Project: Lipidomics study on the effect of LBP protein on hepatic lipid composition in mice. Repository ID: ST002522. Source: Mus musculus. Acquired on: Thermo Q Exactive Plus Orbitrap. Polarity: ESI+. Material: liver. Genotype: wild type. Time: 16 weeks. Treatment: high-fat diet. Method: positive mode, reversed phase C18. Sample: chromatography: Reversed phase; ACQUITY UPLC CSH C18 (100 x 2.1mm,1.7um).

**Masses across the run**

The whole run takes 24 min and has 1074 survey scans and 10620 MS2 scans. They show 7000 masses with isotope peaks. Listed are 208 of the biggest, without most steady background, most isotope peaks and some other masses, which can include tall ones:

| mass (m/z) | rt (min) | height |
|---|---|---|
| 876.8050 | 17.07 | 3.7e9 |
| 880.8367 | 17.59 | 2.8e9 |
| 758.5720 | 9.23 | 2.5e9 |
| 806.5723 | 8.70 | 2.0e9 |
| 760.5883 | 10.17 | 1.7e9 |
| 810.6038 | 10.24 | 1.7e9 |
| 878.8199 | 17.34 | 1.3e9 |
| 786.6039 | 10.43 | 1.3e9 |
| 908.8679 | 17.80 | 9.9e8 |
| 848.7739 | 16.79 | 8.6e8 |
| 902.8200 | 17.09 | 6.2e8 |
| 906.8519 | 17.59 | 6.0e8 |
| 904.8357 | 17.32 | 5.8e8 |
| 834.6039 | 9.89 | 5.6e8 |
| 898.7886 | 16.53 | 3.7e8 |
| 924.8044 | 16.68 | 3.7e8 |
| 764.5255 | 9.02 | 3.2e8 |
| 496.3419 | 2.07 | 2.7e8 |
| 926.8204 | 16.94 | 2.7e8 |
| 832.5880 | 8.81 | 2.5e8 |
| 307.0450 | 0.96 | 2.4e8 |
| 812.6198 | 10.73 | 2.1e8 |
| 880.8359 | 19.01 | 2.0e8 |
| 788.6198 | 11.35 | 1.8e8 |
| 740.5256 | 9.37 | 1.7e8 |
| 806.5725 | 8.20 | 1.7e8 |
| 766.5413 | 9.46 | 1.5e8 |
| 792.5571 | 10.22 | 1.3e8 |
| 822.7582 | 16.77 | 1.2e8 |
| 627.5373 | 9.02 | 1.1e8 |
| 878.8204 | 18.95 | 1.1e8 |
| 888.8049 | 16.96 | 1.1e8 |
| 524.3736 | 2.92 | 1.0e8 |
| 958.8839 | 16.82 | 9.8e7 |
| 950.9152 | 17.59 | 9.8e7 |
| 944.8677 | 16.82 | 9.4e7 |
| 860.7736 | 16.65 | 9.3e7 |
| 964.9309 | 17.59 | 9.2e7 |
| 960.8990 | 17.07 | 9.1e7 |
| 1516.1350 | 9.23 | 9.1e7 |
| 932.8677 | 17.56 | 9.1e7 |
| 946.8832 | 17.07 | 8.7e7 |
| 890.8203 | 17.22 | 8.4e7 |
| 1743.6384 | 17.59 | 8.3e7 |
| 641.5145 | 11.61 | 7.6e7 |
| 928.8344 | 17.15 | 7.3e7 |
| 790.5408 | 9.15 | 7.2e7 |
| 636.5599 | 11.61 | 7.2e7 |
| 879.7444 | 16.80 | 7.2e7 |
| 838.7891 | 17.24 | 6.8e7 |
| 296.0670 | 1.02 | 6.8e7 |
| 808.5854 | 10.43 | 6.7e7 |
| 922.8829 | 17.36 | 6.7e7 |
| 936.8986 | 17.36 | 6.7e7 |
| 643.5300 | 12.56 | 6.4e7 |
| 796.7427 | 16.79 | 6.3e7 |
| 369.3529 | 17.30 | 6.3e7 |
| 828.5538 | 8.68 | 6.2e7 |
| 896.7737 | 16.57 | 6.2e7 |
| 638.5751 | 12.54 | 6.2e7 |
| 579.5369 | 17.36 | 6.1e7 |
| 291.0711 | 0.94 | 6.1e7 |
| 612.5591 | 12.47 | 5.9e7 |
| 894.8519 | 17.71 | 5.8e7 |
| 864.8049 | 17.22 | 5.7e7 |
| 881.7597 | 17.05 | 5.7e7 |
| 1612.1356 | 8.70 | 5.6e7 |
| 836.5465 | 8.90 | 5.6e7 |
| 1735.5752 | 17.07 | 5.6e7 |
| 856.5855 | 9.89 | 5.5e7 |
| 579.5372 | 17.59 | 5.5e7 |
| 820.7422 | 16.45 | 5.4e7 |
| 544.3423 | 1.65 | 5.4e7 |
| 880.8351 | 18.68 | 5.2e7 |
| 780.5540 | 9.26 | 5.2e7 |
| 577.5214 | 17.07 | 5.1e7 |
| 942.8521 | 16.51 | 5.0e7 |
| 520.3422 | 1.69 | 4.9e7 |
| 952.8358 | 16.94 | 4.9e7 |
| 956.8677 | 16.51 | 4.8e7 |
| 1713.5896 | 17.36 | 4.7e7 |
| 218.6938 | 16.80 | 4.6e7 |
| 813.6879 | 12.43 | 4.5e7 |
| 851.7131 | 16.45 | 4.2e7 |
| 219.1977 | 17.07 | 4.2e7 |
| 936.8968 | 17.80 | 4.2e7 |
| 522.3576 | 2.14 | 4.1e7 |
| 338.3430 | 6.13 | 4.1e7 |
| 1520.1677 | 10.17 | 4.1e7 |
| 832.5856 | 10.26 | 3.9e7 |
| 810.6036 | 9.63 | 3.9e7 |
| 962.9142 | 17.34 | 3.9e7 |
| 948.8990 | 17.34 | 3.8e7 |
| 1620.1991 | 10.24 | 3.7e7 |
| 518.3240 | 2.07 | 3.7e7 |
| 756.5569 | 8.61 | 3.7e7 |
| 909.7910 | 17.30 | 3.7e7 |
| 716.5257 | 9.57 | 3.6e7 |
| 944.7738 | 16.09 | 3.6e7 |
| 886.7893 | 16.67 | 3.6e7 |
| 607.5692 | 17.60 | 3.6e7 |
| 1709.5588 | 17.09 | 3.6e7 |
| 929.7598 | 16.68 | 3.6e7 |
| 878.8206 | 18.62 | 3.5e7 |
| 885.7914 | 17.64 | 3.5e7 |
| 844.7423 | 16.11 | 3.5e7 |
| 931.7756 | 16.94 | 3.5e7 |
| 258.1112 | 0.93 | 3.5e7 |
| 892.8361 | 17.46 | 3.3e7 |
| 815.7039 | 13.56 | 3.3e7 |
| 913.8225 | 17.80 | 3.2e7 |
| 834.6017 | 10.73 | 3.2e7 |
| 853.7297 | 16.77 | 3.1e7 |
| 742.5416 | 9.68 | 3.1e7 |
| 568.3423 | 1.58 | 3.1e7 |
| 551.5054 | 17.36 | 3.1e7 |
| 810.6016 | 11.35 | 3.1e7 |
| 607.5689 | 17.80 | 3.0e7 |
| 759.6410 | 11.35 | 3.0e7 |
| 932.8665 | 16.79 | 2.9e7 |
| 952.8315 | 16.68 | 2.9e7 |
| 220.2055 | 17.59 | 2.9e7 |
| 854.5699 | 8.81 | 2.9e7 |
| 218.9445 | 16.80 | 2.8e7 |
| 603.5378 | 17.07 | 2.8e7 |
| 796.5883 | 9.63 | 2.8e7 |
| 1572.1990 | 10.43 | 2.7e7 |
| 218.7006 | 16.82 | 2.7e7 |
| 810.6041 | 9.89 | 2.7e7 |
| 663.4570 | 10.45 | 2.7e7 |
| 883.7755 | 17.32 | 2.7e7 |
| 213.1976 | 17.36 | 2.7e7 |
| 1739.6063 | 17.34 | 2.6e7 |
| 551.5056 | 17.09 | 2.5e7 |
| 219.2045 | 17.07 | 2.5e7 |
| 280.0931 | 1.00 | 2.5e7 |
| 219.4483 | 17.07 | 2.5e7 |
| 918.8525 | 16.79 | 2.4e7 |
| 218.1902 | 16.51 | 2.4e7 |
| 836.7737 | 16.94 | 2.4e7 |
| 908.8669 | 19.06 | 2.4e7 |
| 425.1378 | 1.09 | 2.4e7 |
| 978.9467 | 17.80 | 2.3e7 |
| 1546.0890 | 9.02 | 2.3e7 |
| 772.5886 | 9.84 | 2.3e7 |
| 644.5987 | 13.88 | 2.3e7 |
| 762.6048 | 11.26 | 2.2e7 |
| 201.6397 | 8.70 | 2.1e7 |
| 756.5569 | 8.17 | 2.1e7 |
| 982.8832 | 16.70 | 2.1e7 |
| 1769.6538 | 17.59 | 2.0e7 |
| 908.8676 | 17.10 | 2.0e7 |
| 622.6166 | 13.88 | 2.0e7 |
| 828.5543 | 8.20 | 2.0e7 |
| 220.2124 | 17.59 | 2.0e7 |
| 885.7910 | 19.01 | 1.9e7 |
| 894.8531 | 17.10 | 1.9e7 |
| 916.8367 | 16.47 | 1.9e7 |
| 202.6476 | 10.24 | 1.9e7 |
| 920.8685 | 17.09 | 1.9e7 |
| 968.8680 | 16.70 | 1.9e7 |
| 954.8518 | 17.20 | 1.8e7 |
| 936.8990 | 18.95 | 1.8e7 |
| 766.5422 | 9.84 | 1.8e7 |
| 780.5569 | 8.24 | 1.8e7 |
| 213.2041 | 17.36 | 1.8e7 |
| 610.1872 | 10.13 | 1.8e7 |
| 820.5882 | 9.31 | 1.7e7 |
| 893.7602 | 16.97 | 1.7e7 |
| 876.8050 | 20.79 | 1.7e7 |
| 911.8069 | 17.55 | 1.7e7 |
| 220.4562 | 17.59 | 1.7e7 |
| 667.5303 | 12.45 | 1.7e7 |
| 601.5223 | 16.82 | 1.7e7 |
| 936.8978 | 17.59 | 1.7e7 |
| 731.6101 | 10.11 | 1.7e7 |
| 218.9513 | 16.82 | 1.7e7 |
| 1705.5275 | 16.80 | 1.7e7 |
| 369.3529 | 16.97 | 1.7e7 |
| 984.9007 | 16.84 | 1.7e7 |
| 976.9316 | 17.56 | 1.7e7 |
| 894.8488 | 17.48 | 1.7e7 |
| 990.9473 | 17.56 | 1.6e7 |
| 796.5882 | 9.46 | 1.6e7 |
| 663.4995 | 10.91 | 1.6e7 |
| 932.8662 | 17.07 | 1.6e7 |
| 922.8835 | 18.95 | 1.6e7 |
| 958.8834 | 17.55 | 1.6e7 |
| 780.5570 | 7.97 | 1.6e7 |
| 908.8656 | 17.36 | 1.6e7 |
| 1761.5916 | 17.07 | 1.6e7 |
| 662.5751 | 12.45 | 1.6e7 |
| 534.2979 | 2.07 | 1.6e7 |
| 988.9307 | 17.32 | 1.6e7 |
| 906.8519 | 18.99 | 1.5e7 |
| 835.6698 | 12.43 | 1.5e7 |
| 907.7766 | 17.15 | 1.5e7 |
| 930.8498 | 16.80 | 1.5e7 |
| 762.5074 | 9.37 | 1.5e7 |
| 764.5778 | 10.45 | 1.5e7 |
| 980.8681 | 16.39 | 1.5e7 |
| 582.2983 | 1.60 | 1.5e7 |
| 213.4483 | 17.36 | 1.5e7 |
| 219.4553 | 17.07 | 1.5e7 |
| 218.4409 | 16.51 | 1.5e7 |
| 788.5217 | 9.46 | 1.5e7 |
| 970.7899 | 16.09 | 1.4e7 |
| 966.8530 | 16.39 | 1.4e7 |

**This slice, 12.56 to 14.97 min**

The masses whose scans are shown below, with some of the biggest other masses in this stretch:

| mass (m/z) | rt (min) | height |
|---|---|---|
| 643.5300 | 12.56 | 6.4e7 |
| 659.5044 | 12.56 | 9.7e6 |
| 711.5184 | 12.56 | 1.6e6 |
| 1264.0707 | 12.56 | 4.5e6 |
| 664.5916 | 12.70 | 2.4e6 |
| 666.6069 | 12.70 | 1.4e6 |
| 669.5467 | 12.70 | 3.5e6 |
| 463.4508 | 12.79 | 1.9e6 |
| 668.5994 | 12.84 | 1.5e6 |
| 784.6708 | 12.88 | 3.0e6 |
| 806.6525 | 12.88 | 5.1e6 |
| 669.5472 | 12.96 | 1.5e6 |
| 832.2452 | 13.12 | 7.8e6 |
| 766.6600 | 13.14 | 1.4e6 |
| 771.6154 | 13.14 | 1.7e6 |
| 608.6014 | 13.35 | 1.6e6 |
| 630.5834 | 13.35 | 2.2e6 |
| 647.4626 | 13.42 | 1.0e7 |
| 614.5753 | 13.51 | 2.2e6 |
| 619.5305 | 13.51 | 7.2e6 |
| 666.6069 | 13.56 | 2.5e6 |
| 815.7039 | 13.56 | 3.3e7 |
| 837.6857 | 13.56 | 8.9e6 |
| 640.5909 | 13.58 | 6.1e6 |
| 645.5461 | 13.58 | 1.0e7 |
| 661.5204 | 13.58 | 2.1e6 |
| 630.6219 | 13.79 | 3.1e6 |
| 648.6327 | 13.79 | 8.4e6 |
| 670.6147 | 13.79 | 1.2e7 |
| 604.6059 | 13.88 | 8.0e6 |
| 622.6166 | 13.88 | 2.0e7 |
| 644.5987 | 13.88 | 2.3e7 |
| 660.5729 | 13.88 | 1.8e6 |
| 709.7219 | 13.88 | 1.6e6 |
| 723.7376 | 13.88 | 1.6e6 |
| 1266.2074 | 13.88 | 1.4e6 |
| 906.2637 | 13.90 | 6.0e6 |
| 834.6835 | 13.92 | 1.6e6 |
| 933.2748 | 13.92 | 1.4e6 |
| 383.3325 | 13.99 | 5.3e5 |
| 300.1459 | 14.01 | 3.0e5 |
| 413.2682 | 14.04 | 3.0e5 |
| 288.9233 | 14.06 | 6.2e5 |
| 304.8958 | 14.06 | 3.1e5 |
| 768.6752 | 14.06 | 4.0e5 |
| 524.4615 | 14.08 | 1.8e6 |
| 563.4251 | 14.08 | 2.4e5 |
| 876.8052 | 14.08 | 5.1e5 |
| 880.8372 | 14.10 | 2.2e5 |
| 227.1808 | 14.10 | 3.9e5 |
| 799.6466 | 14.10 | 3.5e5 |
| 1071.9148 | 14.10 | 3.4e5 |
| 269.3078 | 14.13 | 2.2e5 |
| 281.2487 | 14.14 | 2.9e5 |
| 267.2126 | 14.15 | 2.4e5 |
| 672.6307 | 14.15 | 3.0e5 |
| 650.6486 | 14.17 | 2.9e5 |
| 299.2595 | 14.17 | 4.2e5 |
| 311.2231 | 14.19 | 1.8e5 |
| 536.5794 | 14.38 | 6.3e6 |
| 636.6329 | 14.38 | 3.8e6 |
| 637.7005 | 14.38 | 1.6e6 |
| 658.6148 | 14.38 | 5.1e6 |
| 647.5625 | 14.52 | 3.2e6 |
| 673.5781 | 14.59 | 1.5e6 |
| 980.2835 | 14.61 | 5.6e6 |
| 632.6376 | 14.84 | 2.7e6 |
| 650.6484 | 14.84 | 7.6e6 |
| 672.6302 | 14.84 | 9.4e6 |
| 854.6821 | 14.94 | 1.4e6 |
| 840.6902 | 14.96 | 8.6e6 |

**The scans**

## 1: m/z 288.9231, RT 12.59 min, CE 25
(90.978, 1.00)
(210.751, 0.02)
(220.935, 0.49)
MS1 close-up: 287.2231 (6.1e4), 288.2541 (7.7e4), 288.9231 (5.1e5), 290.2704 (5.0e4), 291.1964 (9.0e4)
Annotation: Likely inorganic or metal-containing ion. A better scan would help confirm this. (p = 0.78)

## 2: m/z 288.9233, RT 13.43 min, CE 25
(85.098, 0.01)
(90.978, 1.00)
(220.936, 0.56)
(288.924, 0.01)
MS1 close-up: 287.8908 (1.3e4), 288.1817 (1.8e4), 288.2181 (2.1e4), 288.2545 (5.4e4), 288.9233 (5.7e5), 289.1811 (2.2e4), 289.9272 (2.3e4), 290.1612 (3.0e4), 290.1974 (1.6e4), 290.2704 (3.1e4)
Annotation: Likely inorganic or metal-containing ion. A better scan would help confirm this. (p = 0.78)

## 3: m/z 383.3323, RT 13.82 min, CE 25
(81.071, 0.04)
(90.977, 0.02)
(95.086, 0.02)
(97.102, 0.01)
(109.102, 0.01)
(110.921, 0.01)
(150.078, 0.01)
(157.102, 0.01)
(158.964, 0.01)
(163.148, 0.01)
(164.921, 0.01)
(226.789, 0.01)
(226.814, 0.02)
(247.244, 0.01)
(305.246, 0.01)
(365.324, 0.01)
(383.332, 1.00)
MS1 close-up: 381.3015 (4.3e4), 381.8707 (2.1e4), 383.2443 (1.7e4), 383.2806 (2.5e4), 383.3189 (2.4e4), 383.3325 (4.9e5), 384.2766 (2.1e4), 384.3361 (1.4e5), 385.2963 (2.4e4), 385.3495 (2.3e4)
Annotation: The ion is C27H43O+.

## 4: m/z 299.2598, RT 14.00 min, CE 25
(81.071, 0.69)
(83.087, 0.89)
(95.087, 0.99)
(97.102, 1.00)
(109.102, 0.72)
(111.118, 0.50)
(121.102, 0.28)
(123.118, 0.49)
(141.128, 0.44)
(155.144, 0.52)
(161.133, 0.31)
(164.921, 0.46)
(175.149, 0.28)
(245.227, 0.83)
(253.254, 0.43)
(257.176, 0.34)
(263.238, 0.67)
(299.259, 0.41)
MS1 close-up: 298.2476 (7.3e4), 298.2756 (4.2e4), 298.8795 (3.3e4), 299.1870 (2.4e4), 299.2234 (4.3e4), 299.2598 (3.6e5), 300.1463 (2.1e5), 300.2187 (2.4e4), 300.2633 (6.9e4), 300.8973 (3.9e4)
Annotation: The ion is C18H35O3+. (p = 1.00).
Fragment ions:
- 299.259 precursor
- 155.144 C10H19O+
- 141.128 C9H17O+
- 123.118 C9H15+
- 121.102 C9H13+
- 111.118 C8H15+
- 109.102 C8H13+
- 97.102 C7H13+
- 95.087 C7H11+
- 83.087 C6H11+
- 81.071 C6H9+

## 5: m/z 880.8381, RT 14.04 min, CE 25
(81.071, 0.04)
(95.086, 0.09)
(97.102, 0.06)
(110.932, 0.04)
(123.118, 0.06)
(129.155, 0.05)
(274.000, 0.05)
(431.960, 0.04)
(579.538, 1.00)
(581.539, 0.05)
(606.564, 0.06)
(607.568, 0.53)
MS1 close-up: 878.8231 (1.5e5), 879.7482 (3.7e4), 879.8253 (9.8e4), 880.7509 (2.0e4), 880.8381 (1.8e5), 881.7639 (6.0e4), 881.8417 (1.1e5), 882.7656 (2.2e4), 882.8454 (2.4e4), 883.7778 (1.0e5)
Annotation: Lipid: TG 52:0 (C55H106O6, [M+NH4]+). Only the total of carbons and double bonds is known.
Fragment ions:
- 579.538 C37H71O4+
- 123.118 C9H15+
- 97.102 C7H13+
- 95.086 C7H11+

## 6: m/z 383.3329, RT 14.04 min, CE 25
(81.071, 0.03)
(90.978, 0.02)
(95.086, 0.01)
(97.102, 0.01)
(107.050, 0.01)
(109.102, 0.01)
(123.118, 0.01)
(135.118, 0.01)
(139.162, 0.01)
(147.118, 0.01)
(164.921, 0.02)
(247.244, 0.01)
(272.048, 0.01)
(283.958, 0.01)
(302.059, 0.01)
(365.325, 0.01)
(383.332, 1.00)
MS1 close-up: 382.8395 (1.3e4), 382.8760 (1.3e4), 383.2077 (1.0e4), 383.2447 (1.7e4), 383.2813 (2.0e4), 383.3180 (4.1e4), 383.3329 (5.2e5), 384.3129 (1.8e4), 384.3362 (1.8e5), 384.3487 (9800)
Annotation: The ion is C27H43O+. (p = 0.99). Likely class: Steroids and steroid derivatives.
Chance of each structure:
- 3,5-cholestadien-7-one, CC(C)CCCC(C)C1CCC2C3C(=O)C=C4C=CCCC4(C)C3CCC12C as [M+H]+: 20%
- CC(C)CCCC(C)C1CCC2C3=CC=C4CC(=O)CCC4(C)C3CCC21C as [M+H]+: 12%
- 7-Oxocholesterol, CC(C)CCCC(C)C1CCC2C3C(=O)C=C4CC(O)CCC4(C)C3CCC12C as [M+H-H2O]+: 6%
- CC(C)CCCC(C)C1CCC2C3C(C=O)=C4C=CCCC4(C)C3CCC12C as [M+H]+: 5%
- CC(C)CCCC(C)C1CCC2C3CC(=O)C4=CC=CCC4(C)C3CCC12C as [M+H]+: 3%
- not listed: 54%
Fragment ions:
- 383.332 precursor
- 247.244 C18H31+
- 147.118 C11H15+
- 135.118 C10H15+
- 123.118 C9H15+
- 109.102 C8H13+
- 107.050 C7H7O+
- 97.102 C7H13+
- 95.086 C7H11+
- 81.071 C6H9+

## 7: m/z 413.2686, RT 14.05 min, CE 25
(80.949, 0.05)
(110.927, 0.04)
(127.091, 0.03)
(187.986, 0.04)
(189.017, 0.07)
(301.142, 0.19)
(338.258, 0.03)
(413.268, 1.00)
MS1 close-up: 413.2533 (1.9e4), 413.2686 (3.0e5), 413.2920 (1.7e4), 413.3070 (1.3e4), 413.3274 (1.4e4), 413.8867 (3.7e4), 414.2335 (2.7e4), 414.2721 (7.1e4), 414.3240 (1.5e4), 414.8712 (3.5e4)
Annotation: Best ion formula, uncertain: C24H38NaO4+. A better scan would help confirm this.

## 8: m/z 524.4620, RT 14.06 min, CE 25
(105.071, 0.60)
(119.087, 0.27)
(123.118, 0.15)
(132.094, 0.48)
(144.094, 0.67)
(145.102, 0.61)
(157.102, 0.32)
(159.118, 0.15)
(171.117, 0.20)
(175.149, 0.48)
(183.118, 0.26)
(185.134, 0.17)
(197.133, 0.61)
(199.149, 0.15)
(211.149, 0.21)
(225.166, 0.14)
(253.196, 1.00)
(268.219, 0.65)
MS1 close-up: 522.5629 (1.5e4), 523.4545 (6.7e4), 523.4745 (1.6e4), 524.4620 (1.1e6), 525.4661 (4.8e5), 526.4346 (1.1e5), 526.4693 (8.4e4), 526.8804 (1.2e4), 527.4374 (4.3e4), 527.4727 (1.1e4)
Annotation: Low-mass fragments fit 159.118 C12H15+, 157.102 C12H13+, 145.102 C11H13+, 123.118 C9H15+, 119.087 C9H11+, 105.071 C8H9+.

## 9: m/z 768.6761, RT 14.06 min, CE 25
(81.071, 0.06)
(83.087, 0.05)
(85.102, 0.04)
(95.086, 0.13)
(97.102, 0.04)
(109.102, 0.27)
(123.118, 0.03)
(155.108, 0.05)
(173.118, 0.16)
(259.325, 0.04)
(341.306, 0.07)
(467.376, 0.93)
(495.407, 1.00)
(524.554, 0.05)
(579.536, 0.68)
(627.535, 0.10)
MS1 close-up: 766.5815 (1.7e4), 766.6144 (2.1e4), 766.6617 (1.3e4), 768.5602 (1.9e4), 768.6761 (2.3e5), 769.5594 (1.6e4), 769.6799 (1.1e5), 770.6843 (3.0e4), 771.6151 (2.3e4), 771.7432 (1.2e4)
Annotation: Best ion formula, uncertain: C46H90NO7+.
Fragment ions:
- 495.407 C30H55O5+
- 467.376 C28H51O5+
- 155.108 C9H15O2+
- 109.102 C8H13+
- 97.102 C7H13+
- 95.086 C7H11+
- 85.102 C6H13+
- 83.087 C6H11+
- 81.071 C6H9+

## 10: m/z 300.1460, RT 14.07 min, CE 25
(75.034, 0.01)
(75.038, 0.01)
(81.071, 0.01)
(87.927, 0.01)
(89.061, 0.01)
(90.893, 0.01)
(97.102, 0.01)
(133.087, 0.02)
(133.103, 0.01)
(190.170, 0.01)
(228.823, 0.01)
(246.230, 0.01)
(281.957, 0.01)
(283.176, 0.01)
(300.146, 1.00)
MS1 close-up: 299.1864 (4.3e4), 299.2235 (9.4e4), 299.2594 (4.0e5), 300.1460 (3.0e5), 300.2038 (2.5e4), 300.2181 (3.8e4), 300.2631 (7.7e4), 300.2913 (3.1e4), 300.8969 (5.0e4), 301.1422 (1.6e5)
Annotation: Best ion formula, uncertain: C14H22NO6+. This spectrum alone may not be enough to confirm it.

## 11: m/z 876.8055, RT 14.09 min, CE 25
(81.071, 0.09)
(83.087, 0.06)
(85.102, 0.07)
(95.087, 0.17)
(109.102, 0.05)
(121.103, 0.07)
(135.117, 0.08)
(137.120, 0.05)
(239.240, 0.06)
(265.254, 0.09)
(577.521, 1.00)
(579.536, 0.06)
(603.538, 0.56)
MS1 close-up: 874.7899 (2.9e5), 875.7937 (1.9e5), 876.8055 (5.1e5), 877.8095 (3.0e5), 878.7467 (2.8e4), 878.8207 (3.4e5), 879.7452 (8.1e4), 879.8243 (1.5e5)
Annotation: Lipid: TG 52:2 (C55H102O6, [M+NH4]+). Sum composition; the individual chains are not resolved.
Fragment ions:
- 603.538 C39H71O4+
- 265.254 C18H33O+
- 239.240 C16H31O+
- 135.117 C10H15+
- 121.103 C9H13+
- 109.102 C8H13+
- 95.087 C7H11+
- 85.102 C6H13+
- 83.087 C6H11+
- 81.071 C6H9+

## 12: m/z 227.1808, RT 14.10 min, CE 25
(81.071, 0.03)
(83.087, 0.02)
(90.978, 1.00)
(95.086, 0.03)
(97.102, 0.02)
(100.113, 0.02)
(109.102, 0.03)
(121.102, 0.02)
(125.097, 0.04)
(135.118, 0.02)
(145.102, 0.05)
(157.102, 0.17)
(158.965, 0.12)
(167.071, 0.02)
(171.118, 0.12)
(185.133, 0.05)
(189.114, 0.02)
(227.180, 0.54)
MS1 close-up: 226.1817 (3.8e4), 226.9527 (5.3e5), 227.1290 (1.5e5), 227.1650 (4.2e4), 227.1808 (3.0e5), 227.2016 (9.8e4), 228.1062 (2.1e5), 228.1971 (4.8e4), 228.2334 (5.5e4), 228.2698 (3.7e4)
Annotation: The ion is C17H23+. Some main peaks are unassigned, so the spectrum may be mixed. The spectrum may be mixed.

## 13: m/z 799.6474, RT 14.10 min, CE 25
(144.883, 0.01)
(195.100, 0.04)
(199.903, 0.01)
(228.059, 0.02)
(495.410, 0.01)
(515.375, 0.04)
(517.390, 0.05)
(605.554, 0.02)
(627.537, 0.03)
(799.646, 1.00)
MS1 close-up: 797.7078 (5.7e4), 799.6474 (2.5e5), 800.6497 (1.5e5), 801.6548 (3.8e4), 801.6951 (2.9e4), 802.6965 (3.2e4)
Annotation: Best ion formula, uncertain: C48H88NaO7+.
Fragment ions:
- 799.646 precursor
- 627.537 C39H72NaO4+
- 517.390 C30H54NaO5+
- 515.375 C30H52NaO5+
- 495.410 C30H55O5+
- 195.100 C9H16NaO3+

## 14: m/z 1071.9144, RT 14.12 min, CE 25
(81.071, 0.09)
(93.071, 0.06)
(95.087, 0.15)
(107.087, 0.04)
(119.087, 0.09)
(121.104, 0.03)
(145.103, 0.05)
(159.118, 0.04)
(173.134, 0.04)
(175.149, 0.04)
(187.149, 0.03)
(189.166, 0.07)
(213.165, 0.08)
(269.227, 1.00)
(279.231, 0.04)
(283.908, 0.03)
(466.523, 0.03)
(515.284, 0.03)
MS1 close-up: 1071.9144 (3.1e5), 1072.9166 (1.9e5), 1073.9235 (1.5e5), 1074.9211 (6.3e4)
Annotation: Best ion formula, uncertain: C72H120NaO4+.

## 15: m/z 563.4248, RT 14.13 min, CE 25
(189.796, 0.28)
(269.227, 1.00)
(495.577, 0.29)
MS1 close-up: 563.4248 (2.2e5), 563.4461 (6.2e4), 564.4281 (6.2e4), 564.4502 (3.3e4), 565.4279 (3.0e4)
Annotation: Best ion formula, uncertain: C36H60KO2+. Another ion of the same compound would help confirm this.

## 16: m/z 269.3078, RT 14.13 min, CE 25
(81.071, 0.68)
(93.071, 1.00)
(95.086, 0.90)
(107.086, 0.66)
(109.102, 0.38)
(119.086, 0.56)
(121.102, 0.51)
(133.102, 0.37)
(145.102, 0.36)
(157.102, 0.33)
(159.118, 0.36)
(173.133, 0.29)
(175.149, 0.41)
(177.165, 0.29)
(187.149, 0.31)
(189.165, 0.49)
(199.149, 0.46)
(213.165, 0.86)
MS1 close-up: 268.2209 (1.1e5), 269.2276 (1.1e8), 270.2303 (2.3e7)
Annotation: No confident match or formula. The spectrum may be mixed.

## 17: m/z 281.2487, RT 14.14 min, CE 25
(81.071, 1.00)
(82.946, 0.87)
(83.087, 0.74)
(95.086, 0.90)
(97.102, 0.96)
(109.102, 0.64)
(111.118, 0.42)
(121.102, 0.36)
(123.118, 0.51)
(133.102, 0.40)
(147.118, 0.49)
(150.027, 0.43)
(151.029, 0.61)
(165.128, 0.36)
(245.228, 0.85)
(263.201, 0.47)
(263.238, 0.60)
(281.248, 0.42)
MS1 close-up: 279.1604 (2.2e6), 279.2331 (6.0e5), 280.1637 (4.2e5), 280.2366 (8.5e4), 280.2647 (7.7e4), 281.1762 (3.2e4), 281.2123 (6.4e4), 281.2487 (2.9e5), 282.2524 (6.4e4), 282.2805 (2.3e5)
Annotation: The ion is C18H33O2+. (p = 1.00). Likely class: Fatty Acyls.
Fragment ions:
- 281.248 precursor
- 245.228 C18H29+ (2 H2O lost)
- 147.118 C11H15+
- 133.102 C10H13+
- 123.118 C9H15+
- 121.102 C9H13+
- 111.118 C8H15+
- 109.102 C8H13+
- 97.102 C7H13+
- 95.086 C7H11+
- 83.087 C6H11+
- 81.071 C6H9+

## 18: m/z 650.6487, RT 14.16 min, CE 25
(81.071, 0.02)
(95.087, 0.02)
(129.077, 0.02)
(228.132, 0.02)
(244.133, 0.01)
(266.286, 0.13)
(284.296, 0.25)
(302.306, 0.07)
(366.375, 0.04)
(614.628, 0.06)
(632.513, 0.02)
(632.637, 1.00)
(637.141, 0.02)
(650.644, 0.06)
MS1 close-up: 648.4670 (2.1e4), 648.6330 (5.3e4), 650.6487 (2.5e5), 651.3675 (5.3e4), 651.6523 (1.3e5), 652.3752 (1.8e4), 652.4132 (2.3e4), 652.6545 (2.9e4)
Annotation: The ion is C42H84NO3+.

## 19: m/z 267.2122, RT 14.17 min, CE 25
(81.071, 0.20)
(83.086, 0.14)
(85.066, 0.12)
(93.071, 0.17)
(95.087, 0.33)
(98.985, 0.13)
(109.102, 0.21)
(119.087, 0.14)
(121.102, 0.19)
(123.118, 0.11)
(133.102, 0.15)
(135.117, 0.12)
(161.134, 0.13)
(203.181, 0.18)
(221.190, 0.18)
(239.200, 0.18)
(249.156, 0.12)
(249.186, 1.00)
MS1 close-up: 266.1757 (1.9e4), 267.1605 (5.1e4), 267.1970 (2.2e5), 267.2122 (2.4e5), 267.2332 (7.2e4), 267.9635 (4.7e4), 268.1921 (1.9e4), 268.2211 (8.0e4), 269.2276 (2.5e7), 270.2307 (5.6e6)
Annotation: The ion is C20H27+. A better scan would help confirm this. The spectrum may be mixed.

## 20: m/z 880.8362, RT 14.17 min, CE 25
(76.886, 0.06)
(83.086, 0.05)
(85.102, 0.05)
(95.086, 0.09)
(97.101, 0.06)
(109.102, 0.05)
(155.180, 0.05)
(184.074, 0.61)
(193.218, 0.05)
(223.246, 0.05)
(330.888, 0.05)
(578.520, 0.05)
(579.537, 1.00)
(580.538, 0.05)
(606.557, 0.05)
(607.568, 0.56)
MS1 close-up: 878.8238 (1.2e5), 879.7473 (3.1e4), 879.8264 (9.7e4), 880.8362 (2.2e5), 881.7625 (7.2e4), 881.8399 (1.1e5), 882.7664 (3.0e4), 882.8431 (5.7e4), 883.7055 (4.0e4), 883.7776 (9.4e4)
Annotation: Lipid: TG 52:0 (C55H106O6, [M+NH4]+). Sum composition; the individual chains are not resolved.
Fragment ions:
- 155.180 C11H23+
- 109.102 C8H13+
- 97.101 C7H13+
- 95.086 C7H11+
- 85.102 C6H13+
- 83.086 C6H11+

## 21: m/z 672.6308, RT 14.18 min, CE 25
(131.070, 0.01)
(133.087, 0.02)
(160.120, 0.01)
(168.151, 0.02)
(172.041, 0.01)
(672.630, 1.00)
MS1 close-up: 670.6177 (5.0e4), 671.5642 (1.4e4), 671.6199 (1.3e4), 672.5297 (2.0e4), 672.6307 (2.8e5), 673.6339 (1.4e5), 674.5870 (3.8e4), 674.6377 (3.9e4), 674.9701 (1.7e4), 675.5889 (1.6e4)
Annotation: The ion is C42H83NNaO3+. Another ion of the same compound would help confirm this.

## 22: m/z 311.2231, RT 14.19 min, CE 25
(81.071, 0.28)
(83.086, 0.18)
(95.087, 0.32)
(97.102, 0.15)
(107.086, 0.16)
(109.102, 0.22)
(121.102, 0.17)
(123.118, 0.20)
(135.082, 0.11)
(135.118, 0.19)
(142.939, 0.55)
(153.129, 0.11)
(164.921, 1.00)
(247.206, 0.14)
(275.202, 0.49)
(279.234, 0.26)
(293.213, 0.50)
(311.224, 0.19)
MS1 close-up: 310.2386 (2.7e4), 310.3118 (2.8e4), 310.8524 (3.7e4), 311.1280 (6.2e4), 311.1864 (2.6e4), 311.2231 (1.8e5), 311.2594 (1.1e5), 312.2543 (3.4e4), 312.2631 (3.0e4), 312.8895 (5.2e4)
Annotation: The ion is C18H31O4+. (p = 0.97) The spectrum may be mixed.
Fragment ions:
- 311.224 precursor
- 293.213 C18H29O3+ (H2O lost)
- 275.202 C18H27O2+ (2 H2O lost)
- 153.129 C10H17O+
- 135.118 C10H15+
- 135.082 C9H11O+
- 123.118 C9H15+
- 121.102 C9H13+
- 109.102 C8H13+
- 107.086 C8H11+
- 97.102 C7H13+
- 95.087 C7H11+
- 83.086 C6H11+
- 81.071 C6H9+

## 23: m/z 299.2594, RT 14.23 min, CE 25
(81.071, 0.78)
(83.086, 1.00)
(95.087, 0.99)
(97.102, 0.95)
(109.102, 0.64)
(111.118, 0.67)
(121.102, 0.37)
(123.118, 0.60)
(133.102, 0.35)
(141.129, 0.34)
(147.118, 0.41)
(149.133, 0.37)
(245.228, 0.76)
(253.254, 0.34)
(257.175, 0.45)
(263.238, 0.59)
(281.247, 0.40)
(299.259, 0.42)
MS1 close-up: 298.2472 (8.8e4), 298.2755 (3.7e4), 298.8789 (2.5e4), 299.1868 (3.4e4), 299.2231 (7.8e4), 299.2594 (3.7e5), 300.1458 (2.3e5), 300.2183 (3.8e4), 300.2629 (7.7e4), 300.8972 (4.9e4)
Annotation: The ion is C18H35O3+. (p = 1.00).
Fragment ions:
- 299.259 precursor
- 253.254 C17H33O+ (CH2O2 lost)
- 245.228 C18H29+ (3 H2O lost)
- 149.133 C11H17+
- 147.118 C11H15+
- 141.129 C9H17O+
- 133.102 C10H13+
- 123.118 C9H15+
- 121.102 C9H13+
- 111.118 C8H15+
- 109.102 C8H13+
- 97.102 C7H13+
- 95.087 C7H11+
- 83.086 C6H11+
- 81.071 C6H9+

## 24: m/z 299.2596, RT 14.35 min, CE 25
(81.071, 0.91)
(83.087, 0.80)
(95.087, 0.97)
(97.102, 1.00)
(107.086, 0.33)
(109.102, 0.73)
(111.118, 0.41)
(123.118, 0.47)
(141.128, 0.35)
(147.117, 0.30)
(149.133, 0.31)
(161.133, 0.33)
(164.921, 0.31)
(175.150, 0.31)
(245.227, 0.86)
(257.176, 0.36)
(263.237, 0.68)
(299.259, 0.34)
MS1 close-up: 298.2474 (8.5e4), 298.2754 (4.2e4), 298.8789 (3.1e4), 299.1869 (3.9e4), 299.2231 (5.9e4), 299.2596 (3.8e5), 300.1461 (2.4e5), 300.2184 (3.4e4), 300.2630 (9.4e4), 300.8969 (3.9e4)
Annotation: Ion C18H35O3+, likely [M+H]+ of C18H34O3; structure open. (p = 0.79).
Chance of each structure for C18H34O3 [M+H]+:
- FA 18:1+1O, CCCCCCCCC1OC1CCCCCCCC(=O)O: 11%
- 10-Oxooctadecanoic acid, CCCCCCCCC(=O)CCCCCCCCC(=O)O: 5%
- 12-Oxooctadecanoic acid, CCCCCCC(=O)CCCCCCCCCCC(=O)O: 4%
- not listed: 80%
Fragment ions:
- 299.259 precursor
- 161.133 C12H17+
- 147.117 C11H15+
- 141.128 C9H17O+
- 123.118 C9H15+
- 111.118 C8H15+
- 109.102 C8H13+
- 107.086 C8H11+
- 97.102 C7H13+
- 95.087 C7H11+
- 83.087 C6H11+
- 81.071 C6H9+

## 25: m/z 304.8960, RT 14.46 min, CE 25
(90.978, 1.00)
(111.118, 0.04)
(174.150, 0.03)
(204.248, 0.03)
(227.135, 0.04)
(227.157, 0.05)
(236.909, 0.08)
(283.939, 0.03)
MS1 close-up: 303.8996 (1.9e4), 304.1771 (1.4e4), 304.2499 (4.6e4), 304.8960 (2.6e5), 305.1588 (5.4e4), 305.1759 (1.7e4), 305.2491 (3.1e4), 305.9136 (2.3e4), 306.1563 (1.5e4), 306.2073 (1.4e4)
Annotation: Likely inorganic or metal-containing ion. A better scan would help confirm this. (p = 0.78)

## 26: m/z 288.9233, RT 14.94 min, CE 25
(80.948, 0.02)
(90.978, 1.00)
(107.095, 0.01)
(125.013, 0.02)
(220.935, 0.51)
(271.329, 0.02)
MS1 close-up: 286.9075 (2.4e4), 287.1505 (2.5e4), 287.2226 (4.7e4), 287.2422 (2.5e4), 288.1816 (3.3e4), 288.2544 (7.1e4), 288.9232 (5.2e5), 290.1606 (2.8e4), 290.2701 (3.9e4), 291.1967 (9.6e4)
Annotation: Likely inorganic or metal-containing ion. (p = 0.80)

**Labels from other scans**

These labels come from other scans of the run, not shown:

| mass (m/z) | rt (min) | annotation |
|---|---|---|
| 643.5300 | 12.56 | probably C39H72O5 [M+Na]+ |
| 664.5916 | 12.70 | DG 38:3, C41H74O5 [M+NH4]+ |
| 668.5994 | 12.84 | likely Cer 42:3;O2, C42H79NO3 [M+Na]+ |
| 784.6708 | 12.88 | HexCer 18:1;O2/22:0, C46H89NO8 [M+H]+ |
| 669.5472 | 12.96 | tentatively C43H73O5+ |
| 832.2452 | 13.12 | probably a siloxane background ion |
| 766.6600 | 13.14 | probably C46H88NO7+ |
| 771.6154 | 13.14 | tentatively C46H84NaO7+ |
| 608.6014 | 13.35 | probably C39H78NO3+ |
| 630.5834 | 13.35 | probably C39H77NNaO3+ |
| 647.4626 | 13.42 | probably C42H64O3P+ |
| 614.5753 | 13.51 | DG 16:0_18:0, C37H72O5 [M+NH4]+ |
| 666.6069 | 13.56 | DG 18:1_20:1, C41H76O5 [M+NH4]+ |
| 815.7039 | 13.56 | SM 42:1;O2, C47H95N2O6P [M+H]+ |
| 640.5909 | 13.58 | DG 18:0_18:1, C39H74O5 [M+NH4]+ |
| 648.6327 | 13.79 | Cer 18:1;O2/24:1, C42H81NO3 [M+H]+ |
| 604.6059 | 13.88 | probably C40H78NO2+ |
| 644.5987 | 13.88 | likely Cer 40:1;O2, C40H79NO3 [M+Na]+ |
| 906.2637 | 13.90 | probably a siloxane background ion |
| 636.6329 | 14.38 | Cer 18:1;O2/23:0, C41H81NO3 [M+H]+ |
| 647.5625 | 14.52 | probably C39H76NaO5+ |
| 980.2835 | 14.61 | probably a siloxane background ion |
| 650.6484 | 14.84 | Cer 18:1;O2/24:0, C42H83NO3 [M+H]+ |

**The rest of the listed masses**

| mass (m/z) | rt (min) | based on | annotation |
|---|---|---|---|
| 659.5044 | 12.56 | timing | probably [M+K]+ of the molecule that gives 643.5300 (C39H72O5) |
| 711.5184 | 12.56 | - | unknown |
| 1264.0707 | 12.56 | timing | probably [2M+Na]+ of the molecule that gives 643.5300 (C39H72O5) |
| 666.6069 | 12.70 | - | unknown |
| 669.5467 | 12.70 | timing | probably [M+Na]+ of the molecule that gives 664.5916 (DG 38:3) |
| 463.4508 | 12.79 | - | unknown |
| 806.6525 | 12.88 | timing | probably [M+Na]+ of the molecule that gives 784.6708 (HexCer 18:1;O2/22:0) |
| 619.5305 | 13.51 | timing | probably [M+Na]+ of the molecule that gives 614.5753 (DG 16:0_18:0) |
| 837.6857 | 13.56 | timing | probably [M+Na]+ of the molecule that gives 815.7039 (SM 42:1;O2) |
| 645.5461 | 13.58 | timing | probably [M+Na]+ of the molecule that gives 640.5909 (DG 18:0_18:1) |
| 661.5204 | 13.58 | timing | probably [M+K]+ of the molecule that gives 640.5909 (DG 18:0_18:1) |
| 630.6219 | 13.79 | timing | probably [M+H-H2O]+ of the molecule that gives 648.6327 (Cer 18:1;O2/24:1) |
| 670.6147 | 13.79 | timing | probably [M+Na]+ of the molecule that gives 648.6327 (Cer 18:1;O2/24:1) |
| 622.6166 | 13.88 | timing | probably [M+H]+ of the molecule that gives 644.5987 (likely Cer 40:1;O2) |
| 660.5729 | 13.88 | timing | probably [M+K]+ of the molecule that gives 644.5987 (likely Cer 40:1;O2) |
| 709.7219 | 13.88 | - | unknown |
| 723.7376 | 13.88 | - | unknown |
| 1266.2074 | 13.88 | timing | probably [2M+Na]+ of the molecule that gives 644.5987 (likely Cer 40:1;O2) |
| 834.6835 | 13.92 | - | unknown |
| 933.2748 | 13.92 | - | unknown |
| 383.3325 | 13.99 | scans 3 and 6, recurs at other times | probably C27H43O+ (perhaps background, or a peak's tail) |
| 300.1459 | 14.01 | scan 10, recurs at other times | tentatively C14H22NO6+ (perhaps background, or a peak's tail) |
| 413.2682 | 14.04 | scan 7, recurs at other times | tentatively C24H38NaO4+ (perhaps background, or a peak's tail) |
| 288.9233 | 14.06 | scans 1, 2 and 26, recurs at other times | probably an inorganic or metal-containing ion (perhaps background, or a peak's tail) |
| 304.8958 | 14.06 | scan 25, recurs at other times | probably an inorganic or metal-containing ion (perhaps background, or a peak's tail) |
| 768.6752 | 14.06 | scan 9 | tentatively C46H90NO7+ |
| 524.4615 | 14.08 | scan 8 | unknown |
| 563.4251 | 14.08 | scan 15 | tentatively C36H60KO2+ |
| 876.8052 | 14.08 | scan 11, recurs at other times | TG 52:2, C55H102O6 [M+NH4]+ (perhaps background, or a peak's tail) |
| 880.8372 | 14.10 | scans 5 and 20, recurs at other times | TG 52:0, C55H106O6 [M+NH4]+ (perhaps background, or a peak's tail) |
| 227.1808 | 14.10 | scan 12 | probably C17H23+ (the spectrum may be mixed) |
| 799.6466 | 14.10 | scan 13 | tentatively C48H88NaO7+ |
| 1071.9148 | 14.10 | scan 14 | tentatively C72H120NaO4+ |
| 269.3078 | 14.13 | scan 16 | unknown |
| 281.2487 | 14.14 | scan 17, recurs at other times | C18H33O2+ (perhaps background, or a peak's tail) |
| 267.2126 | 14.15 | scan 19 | probably C20H27+ (the spectrum may be mixed) |
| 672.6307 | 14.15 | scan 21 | probably C42H83NNaO3+ |
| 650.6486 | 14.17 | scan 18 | probably C42H84NO3+ |
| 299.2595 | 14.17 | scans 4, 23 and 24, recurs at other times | probably C18H34O3 [M+H]+ (perhaps background, or a peak's tail) |
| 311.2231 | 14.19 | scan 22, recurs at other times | C18H31O4+ (the spectrum may be mixed) (perhaps background, or a peak's tail) |
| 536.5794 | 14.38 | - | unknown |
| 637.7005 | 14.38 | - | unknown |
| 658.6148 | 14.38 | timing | probably [M+Na]+ of the molecule that gives 636.6329 (Cer 18:1;O2/23:0) |
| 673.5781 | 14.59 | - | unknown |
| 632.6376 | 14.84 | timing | probably [M+H-H2O]+ of the molecule that gives 650.6484 (Cer 18:1;O2/24:0) |
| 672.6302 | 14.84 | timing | probably [M+Na]+ of the molecule that gives 650.6484 (Cer 18:1;O2/24:0) |
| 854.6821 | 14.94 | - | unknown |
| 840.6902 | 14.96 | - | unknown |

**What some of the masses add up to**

- At 12.56 min, 3 masses probably come from one molecule, C39H72O5: 643.5300 [M+Na]+, 659.5044 [M+K]+ and 1264.0707 [2M+Na]+.
- At 12.70 min, 2 masses probably come from one molecule, DG 38:3 (C41H74O5): 664.5916 [M+NH4]+ and 669.5467 [M+Na]+.
- At 12.88 min, 2 masses probably come from one molecule, HexCer 18:1;O2/22:0 (C46H89NO8): 784.6708 [M+H]+ and 806.6525 [M+Na]+.
- At 13.51 min, 2 masses probably come from one molecule, DG 16:0_18:0 (C37H72O5): 614.5753 [M+NH4]+ and 619.5305 [M+Na]+.
- At 13.56 min, 2 masses probably come from one molecule, SM 42:1;O2 (C47H95N2O6P): 815.7039 [M+H]+ and 837.6857 [M+Na]+.
- At 13.58 min, 3 masses probably come from one molecule, DG 18:0_18:1 (C39H74O5): 640.5909 [M+NH4]+, 645.5461 [M+Na]+ and 661.5204 [M+K]+.
- At 13.79 min, 3 masses probably come from one molecule, Cer 18:1;O2/24:1 (C42H81NO3): 648.6327 [M+H]+, 670.6147 [M+Na]+ and 630.6219 [M+H-H2O]+.
- At 13.88 min, 4 masses probably come from one molecule, likely Cer 40:1;O2 (C40H79NO3): 644.5987 [M+Na]+, 622.6166 [M+H]+, 660.5729 [M+K]+ and 1266.2074 [2M+Na]+.
- At 14.38 min, 2 masses probably come from one molecule, Cer 18:1;O2/23:0 (C41H81NO3): 636.6329 [M+H]+ and 658.6148 [M+Na]+.
- At 14.84 min, 3 masses probably come from one molecule, Cer 18:1;O2/24:0 (C42H83NO3): 650.6484 [M+H]+, 672.6302 [M+Na]+ and 632.6376 [M+H-H2O]+.